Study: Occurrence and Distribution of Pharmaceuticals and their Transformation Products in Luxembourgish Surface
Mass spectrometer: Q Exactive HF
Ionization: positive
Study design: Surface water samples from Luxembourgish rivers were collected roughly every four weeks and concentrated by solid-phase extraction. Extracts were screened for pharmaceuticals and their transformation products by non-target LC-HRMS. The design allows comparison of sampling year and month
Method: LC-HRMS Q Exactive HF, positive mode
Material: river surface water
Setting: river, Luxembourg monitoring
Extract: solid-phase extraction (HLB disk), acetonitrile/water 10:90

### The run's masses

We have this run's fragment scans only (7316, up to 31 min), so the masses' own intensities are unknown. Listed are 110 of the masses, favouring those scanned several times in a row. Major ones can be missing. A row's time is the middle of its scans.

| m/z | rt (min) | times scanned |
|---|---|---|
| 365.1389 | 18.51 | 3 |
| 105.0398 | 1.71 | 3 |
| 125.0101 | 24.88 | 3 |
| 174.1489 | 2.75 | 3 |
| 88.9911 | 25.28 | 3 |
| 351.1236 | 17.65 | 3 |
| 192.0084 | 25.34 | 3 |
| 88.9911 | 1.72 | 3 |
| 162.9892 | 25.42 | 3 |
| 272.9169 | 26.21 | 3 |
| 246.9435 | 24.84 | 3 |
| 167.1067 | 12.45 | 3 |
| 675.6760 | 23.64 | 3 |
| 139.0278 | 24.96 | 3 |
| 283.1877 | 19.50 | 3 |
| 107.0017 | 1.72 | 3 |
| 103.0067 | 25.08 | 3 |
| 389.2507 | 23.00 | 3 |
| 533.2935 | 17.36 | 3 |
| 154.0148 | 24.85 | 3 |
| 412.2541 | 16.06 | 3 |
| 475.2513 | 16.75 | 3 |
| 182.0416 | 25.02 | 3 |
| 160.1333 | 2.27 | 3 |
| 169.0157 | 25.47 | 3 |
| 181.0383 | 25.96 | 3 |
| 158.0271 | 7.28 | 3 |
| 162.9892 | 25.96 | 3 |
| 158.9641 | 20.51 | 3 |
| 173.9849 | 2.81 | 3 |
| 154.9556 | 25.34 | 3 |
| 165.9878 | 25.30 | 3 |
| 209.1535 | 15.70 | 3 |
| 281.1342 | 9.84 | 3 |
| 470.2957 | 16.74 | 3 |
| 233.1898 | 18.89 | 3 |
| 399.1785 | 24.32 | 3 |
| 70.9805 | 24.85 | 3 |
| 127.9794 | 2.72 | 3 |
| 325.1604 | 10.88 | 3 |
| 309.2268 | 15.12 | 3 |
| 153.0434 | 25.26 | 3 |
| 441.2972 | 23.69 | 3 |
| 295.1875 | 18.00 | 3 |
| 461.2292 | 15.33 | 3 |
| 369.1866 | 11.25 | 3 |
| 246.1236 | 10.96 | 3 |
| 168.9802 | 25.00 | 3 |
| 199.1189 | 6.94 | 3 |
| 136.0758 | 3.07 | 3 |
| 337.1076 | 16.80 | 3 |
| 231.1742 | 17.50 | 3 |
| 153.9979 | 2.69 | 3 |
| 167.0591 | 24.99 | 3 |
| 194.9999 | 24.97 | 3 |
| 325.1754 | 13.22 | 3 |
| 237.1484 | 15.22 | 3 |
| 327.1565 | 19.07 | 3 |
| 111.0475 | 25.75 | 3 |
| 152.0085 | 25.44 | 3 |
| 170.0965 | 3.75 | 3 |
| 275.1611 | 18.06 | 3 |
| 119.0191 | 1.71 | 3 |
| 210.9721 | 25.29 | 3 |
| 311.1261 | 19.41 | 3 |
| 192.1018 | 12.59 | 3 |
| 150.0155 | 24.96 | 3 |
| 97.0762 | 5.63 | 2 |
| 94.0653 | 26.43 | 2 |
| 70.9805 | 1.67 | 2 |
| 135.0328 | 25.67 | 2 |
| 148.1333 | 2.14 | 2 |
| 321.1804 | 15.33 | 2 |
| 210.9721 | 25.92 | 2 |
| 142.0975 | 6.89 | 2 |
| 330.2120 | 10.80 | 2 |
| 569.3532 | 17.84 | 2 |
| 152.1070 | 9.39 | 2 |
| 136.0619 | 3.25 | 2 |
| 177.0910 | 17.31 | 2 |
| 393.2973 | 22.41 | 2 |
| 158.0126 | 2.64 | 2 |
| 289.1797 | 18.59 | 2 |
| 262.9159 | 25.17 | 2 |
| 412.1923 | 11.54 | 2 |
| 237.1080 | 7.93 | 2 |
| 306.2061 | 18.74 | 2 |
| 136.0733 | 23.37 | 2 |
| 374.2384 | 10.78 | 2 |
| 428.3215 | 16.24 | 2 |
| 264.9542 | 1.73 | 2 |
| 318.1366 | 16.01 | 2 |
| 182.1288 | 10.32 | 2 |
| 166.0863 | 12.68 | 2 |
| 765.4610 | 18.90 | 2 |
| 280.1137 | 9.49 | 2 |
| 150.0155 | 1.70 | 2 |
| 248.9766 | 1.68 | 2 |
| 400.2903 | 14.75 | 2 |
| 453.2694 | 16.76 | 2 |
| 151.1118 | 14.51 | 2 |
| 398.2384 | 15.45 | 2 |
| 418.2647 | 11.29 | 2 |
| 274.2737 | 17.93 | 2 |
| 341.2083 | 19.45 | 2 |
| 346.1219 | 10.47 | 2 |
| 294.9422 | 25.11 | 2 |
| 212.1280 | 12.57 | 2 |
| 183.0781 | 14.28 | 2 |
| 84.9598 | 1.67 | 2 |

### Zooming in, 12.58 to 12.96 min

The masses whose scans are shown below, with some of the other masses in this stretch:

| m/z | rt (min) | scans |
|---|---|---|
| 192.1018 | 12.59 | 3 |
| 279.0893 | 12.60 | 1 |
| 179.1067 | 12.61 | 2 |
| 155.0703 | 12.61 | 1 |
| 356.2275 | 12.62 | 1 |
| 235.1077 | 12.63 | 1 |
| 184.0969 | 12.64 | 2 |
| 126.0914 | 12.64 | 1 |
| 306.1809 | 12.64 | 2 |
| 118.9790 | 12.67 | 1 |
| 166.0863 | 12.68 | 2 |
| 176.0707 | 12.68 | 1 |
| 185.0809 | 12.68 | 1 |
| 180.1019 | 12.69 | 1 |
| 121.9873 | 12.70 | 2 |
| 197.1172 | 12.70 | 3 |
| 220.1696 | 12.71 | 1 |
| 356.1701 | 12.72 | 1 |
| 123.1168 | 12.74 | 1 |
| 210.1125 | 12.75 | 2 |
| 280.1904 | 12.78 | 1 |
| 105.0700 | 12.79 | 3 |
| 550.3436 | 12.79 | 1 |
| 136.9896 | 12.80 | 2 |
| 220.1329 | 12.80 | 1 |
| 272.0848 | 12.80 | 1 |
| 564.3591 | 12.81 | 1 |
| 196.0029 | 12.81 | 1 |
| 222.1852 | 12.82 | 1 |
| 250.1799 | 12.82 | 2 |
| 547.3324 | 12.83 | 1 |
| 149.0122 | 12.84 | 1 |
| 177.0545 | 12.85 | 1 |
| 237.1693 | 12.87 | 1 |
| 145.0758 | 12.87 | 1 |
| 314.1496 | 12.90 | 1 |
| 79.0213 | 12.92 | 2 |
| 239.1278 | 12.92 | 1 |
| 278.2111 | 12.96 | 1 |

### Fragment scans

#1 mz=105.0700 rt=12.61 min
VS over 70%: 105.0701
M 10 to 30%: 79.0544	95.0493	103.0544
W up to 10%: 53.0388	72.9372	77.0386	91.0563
Composition C8H9+; not identified further.

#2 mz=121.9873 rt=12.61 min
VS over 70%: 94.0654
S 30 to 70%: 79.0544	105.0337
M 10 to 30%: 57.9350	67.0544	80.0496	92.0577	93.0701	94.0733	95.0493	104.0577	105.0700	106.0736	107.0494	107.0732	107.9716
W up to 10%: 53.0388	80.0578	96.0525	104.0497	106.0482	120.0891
Unknown.

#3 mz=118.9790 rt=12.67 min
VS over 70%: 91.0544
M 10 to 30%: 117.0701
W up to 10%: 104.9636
Unknown.

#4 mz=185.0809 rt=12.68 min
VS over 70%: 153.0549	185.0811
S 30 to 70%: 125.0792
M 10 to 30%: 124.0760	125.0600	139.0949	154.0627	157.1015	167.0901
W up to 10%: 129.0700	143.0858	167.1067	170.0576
Mass differences fit CH4O to 153.0549, C2H4O2 to 125.0600. Fragments with one fitting formula: 153.0549 C8H9O3+, 125.0600 C7H9O2+, 124.0760 C7H10NO+.

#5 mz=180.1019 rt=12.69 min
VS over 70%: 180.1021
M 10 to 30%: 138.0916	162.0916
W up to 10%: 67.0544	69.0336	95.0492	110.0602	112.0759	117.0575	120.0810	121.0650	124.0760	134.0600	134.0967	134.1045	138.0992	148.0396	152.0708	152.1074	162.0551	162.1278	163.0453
Ion C10H14NO2+, likely [M+H]+ of C10H13NO2; structure open.
Peaks: m/z 180.1021 C10H14NO2+ precursor | m/z 162.0916 C10H12NO+ loss of H2O | m/z 152.1074 C9H14NO+ loss of CO | m/z 152.0708 C8H10NO2+ loss of C2H4 | m/z 138.0916 C8H12NO+ loss of C2H2O | m/z 134.0967 C9H12N+ loss of CH2O2 | m/z 134.0600 C8H8NO+ loss of C2H6O | m/z 124.0760 C7H10NO+ loss of C3H4O | m/z 121.0650 C8H9O+ loss of C2H5NO | m/z 120.0810 C8H10N+ loss of C2H4O2 | m/z 117.0575 C8H7N+• | m/z 112.0759 C6H10NO+ loss of C4H4O | m/z 110.0602 C6H8NO+ loss of C4H6O | m/z 95.0492 C6H7O+ loss of C4H7NO | m/z 69.0336 C4H5O+ loss of C6H9NO | m/z 67.0544 C5H7+ loss of C5H7NO2

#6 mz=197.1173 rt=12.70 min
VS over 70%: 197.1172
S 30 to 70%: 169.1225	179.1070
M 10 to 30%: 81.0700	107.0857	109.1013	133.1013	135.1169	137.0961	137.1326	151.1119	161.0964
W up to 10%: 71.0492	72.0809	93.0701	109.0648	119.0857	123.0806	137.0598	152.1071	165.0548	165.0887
Ion C11H17O3+, likely [M+H]+ of C11H16O3; structure open.
Structure candidates for C11H16O3 [M+H]+, most likely first: Loliolide, CC1(C)CC(O)CC2(C)OC(=O)C=C12 (0.12) | none of these (0.88)
Peaks: m/z 197.1172 C11H17O3+ precursor | m/z 179.1070 C11H15O2+ loss of H2O | m/z 169.1225 C10H17O2+ loss of CO | m/z 161.0964 C11H13O+ loss of 2 H2O | m/z 151.1119 C10H15O+ loss of CH2O2 | m/z 137.0961 C9H13O+ loss of C2H4O2 | m/z 137.0598 C8H9O2+ loss of C3H8O | m/z 135.1169 C10H15+ loss of CH2O3 | m/z 133.1013 C10H13+ loss of CH2O2 + H2O | m/z 123.0806 C8H11O+ loss of C3H6O2 | m/z 119.0857 C9H11+ loss of C2H6O3 | m/z 109.1013 C8H13+ loss of C3H4O3 | m/z 109.0648 C7H9O+ loss of C4H8O2 | m/z 107.0857 C8H11+ loss of C3H6O3 | m/z 93.0701 C7H9+ loss of C4H8O3 | m/z 81.0700 C6H9+ loss of C5H8O3 | m/z 71.0492 C4H7O+ loss of C7H10O2

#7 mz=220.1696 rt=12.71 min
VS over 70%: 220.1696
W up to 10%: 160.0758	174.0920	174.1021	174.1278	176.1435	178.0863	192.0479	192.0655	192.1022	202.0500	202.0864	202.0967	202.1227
Tentative composition C14H22NO+. This ion alone may not settle the call.

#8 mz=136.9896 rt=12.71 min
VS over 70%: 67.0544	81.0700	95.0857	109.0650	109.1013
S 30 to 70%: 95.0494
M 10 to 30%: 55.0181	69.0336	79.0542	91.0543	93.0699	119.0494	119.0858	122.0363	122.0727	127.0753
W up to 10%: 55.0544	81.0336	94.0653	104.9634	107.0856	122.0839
Reads as iron adduct ion (FeC2H9O3+). A better scan would help confirm this.

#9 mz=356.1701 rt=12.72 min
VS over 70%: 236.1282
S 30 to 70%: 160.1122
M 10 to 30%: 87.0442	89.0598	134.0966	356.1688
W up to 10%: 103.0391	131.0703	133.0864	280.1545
Composition C17H26NO7+; not identified further. Likely class: Benzene and substituted derivatives.
Peaks: m/z 356.1688 C17H26NO7+ precursor | m/z 280.1545 C15H22NO4+ loss of C2H4O3 | m/z 236.1282 C13H18NO3+ loss of C4H8O4 | m/z 160.1122 C11H14N+ loss of C6H12O7 | m/z 134.0966 C9H12N+ | m/z 133.0864 C6H13O3+ | m/z 131.0703 C6H11O3+ | m/z 103.0391 C4H7O3+ | m/z 89.0598 C4H9O2+ | m/z 87.0442 C4H7O2+

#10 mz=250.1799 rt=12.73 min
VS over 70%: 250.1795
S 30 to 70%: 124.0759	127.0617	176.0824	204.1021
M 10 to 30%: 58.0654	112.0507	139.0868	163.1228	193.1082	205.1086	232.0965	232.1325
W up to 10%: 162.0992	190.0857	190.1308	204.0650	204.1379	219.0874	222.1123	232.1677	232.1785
Tentative composition C15H24NO2+. A better scan would help confirm this.

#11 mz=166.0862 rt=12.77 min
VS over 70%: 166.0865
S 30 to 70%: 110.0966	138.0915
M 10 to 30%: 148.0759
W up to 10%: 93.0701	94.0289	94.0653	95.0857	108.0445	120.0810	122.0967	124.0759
Composition C9H12NO2+; not identified further.
Peaks: m/z 166.0865 C9H12NO2+ precursor | m/z 148.0759 C9H10NO+ loss of H2O | m/z 138.0915 C8H12NO+ loss of CO | m/z 124.0759 C7H10NO+ loss of C2H2O | m/z 122.0967 C8H12N+ loss of CO2 | m/z 120.0810 C8H10N+ loss of CH2O2 | m/z 110.0966 C7H12N+ loss of C2O2 | m/z 108.0445 C6H6NO+ loss of C3H6O | m/z 95.0857 C7H11+ loss of C2HNO2 | m/z 94.0653 C6H8N+ loss of C3H4O2 | m/z 94.0289 C5H4NO+ loss of C4H8O | m/z 93.0701 C7H9+ loss of C2H3NO2

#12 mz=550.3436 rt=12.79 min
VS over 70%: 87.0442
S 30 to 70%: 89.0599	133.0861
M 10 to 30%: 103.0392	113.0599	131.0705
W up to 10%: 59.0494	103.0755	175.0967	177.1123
Ion C23H52NO13+, likely [M+NH4]+ of C23H48O13; structure open.
Peaks: m/z 177.1123 C8H17O4+ | m/z 175.0967 C8H15O4+ | m/z 133.0861 C6H13O3+ | m/z 131.0705 C6H11O3+ | m/z 113.0599 C6H9O2+ | m/z 103.0755 C5H11O2+ | m/z 103.0392 C4H7O3+ | m/z 89.0599 C4H9O2+ | m/z 87.0442 C4H7O2+ | m/z 59.0494 C3H7O+

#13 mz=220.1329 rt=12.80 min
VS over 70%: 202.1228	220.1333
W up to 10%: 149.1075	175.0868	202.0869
Ion C13H18NO2+, likely [M+H]+ of C13H17NO2; structure open.
Peaks: m/z 220.1333 C13H18NO2+ precursor | m/z 202.1228 C13H16NO+ loss of H2O

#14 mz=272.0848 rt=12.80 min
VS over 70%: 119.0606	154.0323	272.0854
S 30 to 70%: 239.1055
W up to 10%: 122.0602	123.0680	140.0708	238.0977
[M+H]+ of C14H13N3OS, probably Cc1c(CSc2nc3ccccc3[nH]2)[nH]ccc1=O. Likely class: Benzimidazoles.
Structure candidates for C14H13N3OS [M+H]+, most likely first: Cc1c(CSc2nc3ccccc3[nH]2)[nH]ccc1=O (0.72) | none of these (0.28)
Peaks: m/z 272.0854 C14H14N3OS+ precursor | m/z 239.1055 C14H13N3O+• | m/z 238.0977 C14H12N3O+ loss of H2S | m/z 154.0323 C7H8NOS+ (piece *SCc1[nH]ccc(=O)c1C) | m/z 122.0602 C7H8NO+ (piece *Cc1[nH]ccc(=O)c1C) | m/z 119.0606 C7H7N2+ (piece *c1nc2ccccc2[nH]1)

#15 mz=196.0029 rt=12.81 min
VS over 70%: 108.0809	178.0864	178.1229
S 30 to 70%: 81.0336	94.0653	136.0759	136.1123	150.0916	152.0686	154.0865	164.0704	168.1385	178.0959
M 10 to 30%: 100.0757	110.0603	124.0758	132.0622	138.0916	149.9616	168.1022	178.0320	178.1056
Reads as iron adduct ion (FeC4H12O5+). A better scan would help confirm this.

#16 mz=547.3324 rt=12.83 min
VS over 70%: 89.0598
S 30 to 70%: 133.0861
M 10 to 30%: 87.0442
[M+H]+ of C24H50O13, probably dodecaethylene glycol, OCCOCCOCCOCCOCCOCCOCCOCCOCCOCCOCCOCCO. Likely class: Organooxygen compounds.
Structure candidates for C24H50O13 [M+H]+, most likely first: dodecaethylene glycol, OCCOCCOCCOCCOCCOCCOCCOCCOCCOCCOCCOCCO (0.84) | none of these (0.16)
Peaks: m/z 133.0861 C6H13O3+ (piece *CCOCCOCCO) | m/z 89.0598 C4H9O2+ (piece *CCOCCO) | m/z 87.0442 C4H7O2+

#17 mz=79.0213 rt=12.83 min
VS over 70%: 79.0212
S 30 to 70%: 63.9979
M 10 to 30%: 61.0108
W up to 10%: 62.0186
C2H6OS, seen as [M+H]+; assigned to Dimethyl sulfoxide, C[S+](C)[O-].
Structure candidates for C2H6OS [M+H]+, most likely first: Dimethyl sulfoxide, C[S+](C)[O-] (0.90) | none of these (0.10)
Peaks: m/z 79.0212 C2H7OS+ precursor | m/z 61.0108 C2H5S+ loss of H2O

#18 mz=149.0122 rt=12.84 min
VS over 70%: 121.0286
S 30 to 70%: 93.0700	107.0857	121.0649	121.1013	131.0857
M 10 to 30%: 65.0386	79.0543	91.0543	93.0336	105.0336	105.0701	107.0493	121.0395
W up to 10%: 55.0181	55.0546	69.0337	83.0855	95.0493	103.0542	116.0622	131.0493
Fragments with one fitting formula: 69.0337 C4H5O+, 55.0181 C3H3O+.

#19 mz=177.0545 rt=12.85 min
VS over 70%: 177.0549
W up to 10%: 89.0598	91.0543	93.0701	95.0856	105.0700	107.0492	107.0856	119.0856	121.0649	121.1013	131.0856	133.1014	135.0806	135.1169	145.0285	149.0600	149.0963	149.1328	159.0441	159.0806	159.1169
Tentative composition C10H9O3+.

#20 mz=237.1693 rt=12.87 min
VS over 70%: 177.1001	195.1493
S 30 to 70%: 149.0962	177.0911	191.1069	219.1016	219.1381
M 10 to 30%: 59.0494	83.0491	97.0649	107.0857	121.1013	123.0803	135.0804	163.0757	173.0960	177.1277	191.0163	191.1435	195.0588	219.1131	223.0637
Fragments with one fitting formula: 59.0494 C3H7O+.

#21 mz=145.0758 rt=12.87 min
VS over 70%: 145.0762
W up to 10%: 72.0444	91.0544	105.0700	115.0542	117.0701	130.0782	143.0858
Ion C9H9N2+, likely [M+H]+ of C9H8N2; structure open.

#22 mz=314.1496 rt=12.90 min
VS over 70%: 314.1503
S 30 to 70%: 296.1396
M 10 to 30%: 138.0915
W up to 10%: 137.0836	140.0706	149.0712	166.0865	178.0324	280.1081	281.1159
Ion C17H20N3O3+, likely [M+H]+ of C17H19N3O3; structure open.
Peaks: m/z 314.1503 C17H20N3O3+ precursor | m/z 296.1396 C17H18N3O2+ loss of H2O | m/z 281.1159 C16H15N3O2+• | m/z 280.1081 C16H14N3O2+ | m/z 166.0865 C9H12NO2+ loss of C8H8N2O | m/z 149.0712 C8H9N2O+ loss of C9H11NO2 | m/z 140.0706 C7H10NO2+ loss of C10H10N2O | m/z 138.0915 C8H12NO+ loss of C9H8N2O2 | m/z 137.0836 C8H11NO+•

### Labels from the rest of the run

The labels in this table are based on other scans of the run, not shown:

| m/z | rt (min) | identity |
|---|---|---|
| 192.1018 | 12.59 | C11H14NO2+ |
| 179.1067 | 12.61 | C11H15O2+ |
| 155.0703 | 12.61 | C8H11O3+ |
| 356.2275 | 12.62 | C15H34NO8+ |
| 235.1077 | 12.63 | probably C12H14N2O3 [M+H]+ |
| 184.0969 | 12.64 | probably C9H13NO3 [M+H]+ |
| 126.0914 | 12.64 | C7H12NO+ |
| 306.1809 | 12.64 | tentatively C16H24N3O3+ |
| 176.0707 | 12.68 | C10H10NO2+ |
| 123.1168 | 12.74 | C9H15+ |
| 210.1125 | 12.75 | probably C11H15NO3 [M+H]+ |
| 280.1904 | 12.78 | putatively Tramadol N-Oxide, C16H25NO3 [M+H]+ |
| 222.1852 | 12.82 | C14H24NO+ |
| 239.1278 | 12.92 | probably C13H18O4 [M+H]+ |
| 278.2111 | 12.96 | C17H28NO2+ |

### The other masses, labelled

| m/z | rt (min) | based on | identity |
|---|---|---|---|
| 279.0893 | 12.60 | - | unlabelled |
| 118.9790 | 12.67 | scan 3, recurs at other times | unlabelled (perhaps background, or a peak's tail) |
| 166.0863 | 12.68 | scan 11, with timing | probably [M+H-H2O]+ of the molecule that gives 184.0969 (C9H13NO3) |
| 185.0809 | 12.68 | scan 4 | unlabelled |
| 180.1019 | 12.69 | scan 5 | probably C10H13NO2 [M+H]+ |
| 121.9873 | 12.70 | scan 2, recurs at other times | unlabelled (perhaps background, or a peak's tail) |
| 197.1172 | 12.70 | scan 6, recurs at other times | probably C11H16O3 [M+H]+ (perhaps background, or a peak's tail) |
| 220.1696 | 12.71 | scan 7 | tentatively C14H22NO+ |
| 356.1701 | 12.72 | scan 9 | C17H26NO7+ |
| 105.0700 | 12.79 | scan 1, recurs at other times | probably C8H9+ (perhaps background, or a peak's tail) |
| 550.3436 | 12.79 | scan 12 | probably C23H48O13 [M+NH4]+, in a PEG-type series, so probably a contaminant |
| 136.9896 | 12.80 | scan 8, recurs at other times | probably an iron adduct ion (perhaps background, or a peak's tail) |
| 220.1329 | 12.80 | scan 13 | probably C13H17NO2 [M+H]+ |
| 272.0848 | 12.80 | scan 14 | likely Cc1c(CSc2nc3ccccc3[nH]2)[nH]ccc1=O, C14H13N3OS [M+H]+ |
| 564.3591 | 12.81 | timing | probably [M+NH4]+ of the molecule that gives 547.3324 (likely dodecaethylene glycol), usually a lab contaminant |
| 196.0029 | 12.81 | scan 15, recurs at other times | probably an iron adduct ion (perhaps background, or a peak's tail) |
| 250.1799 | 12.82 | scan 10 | tentatively C15H24NO2+ |
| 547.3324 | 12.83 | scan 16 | likely dodecaethylene glycol, C24H50O13 [M+H]+, usually a lab contaminant |
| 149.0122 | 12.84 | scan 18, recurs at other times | unlabelled (perhaps background, or a peak's tail) |
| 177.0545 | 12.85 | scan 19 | tentatively C10H9O3+ |
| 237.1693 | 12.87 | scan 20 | unlabelled |
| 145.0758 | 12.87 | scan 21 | probably C9H8N2 [M+H]+ |
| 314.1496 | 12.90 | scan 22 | probably C17H19N3O3 [M+H]+ |
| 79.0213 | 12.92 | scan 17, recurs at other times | Dimethyl sulfoxide, C2H6OS [M+H]+, usually a lab contaminant (perhaps background, or a peak's tail) |

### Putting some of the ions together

- At 12.64 min, 2 masses probably come from one molecule, C9H13NO3: 184.0969 [M+H]+ and 166.0863 [M+H-H2O]+.
- At 12.83 min, 2 masses probably come from one molecule, likely dodecaethylene glycol (C24H50O13), usually a lab contaminant: 547.3324 [M+H]+ and 564.3591 [M+NH4]+.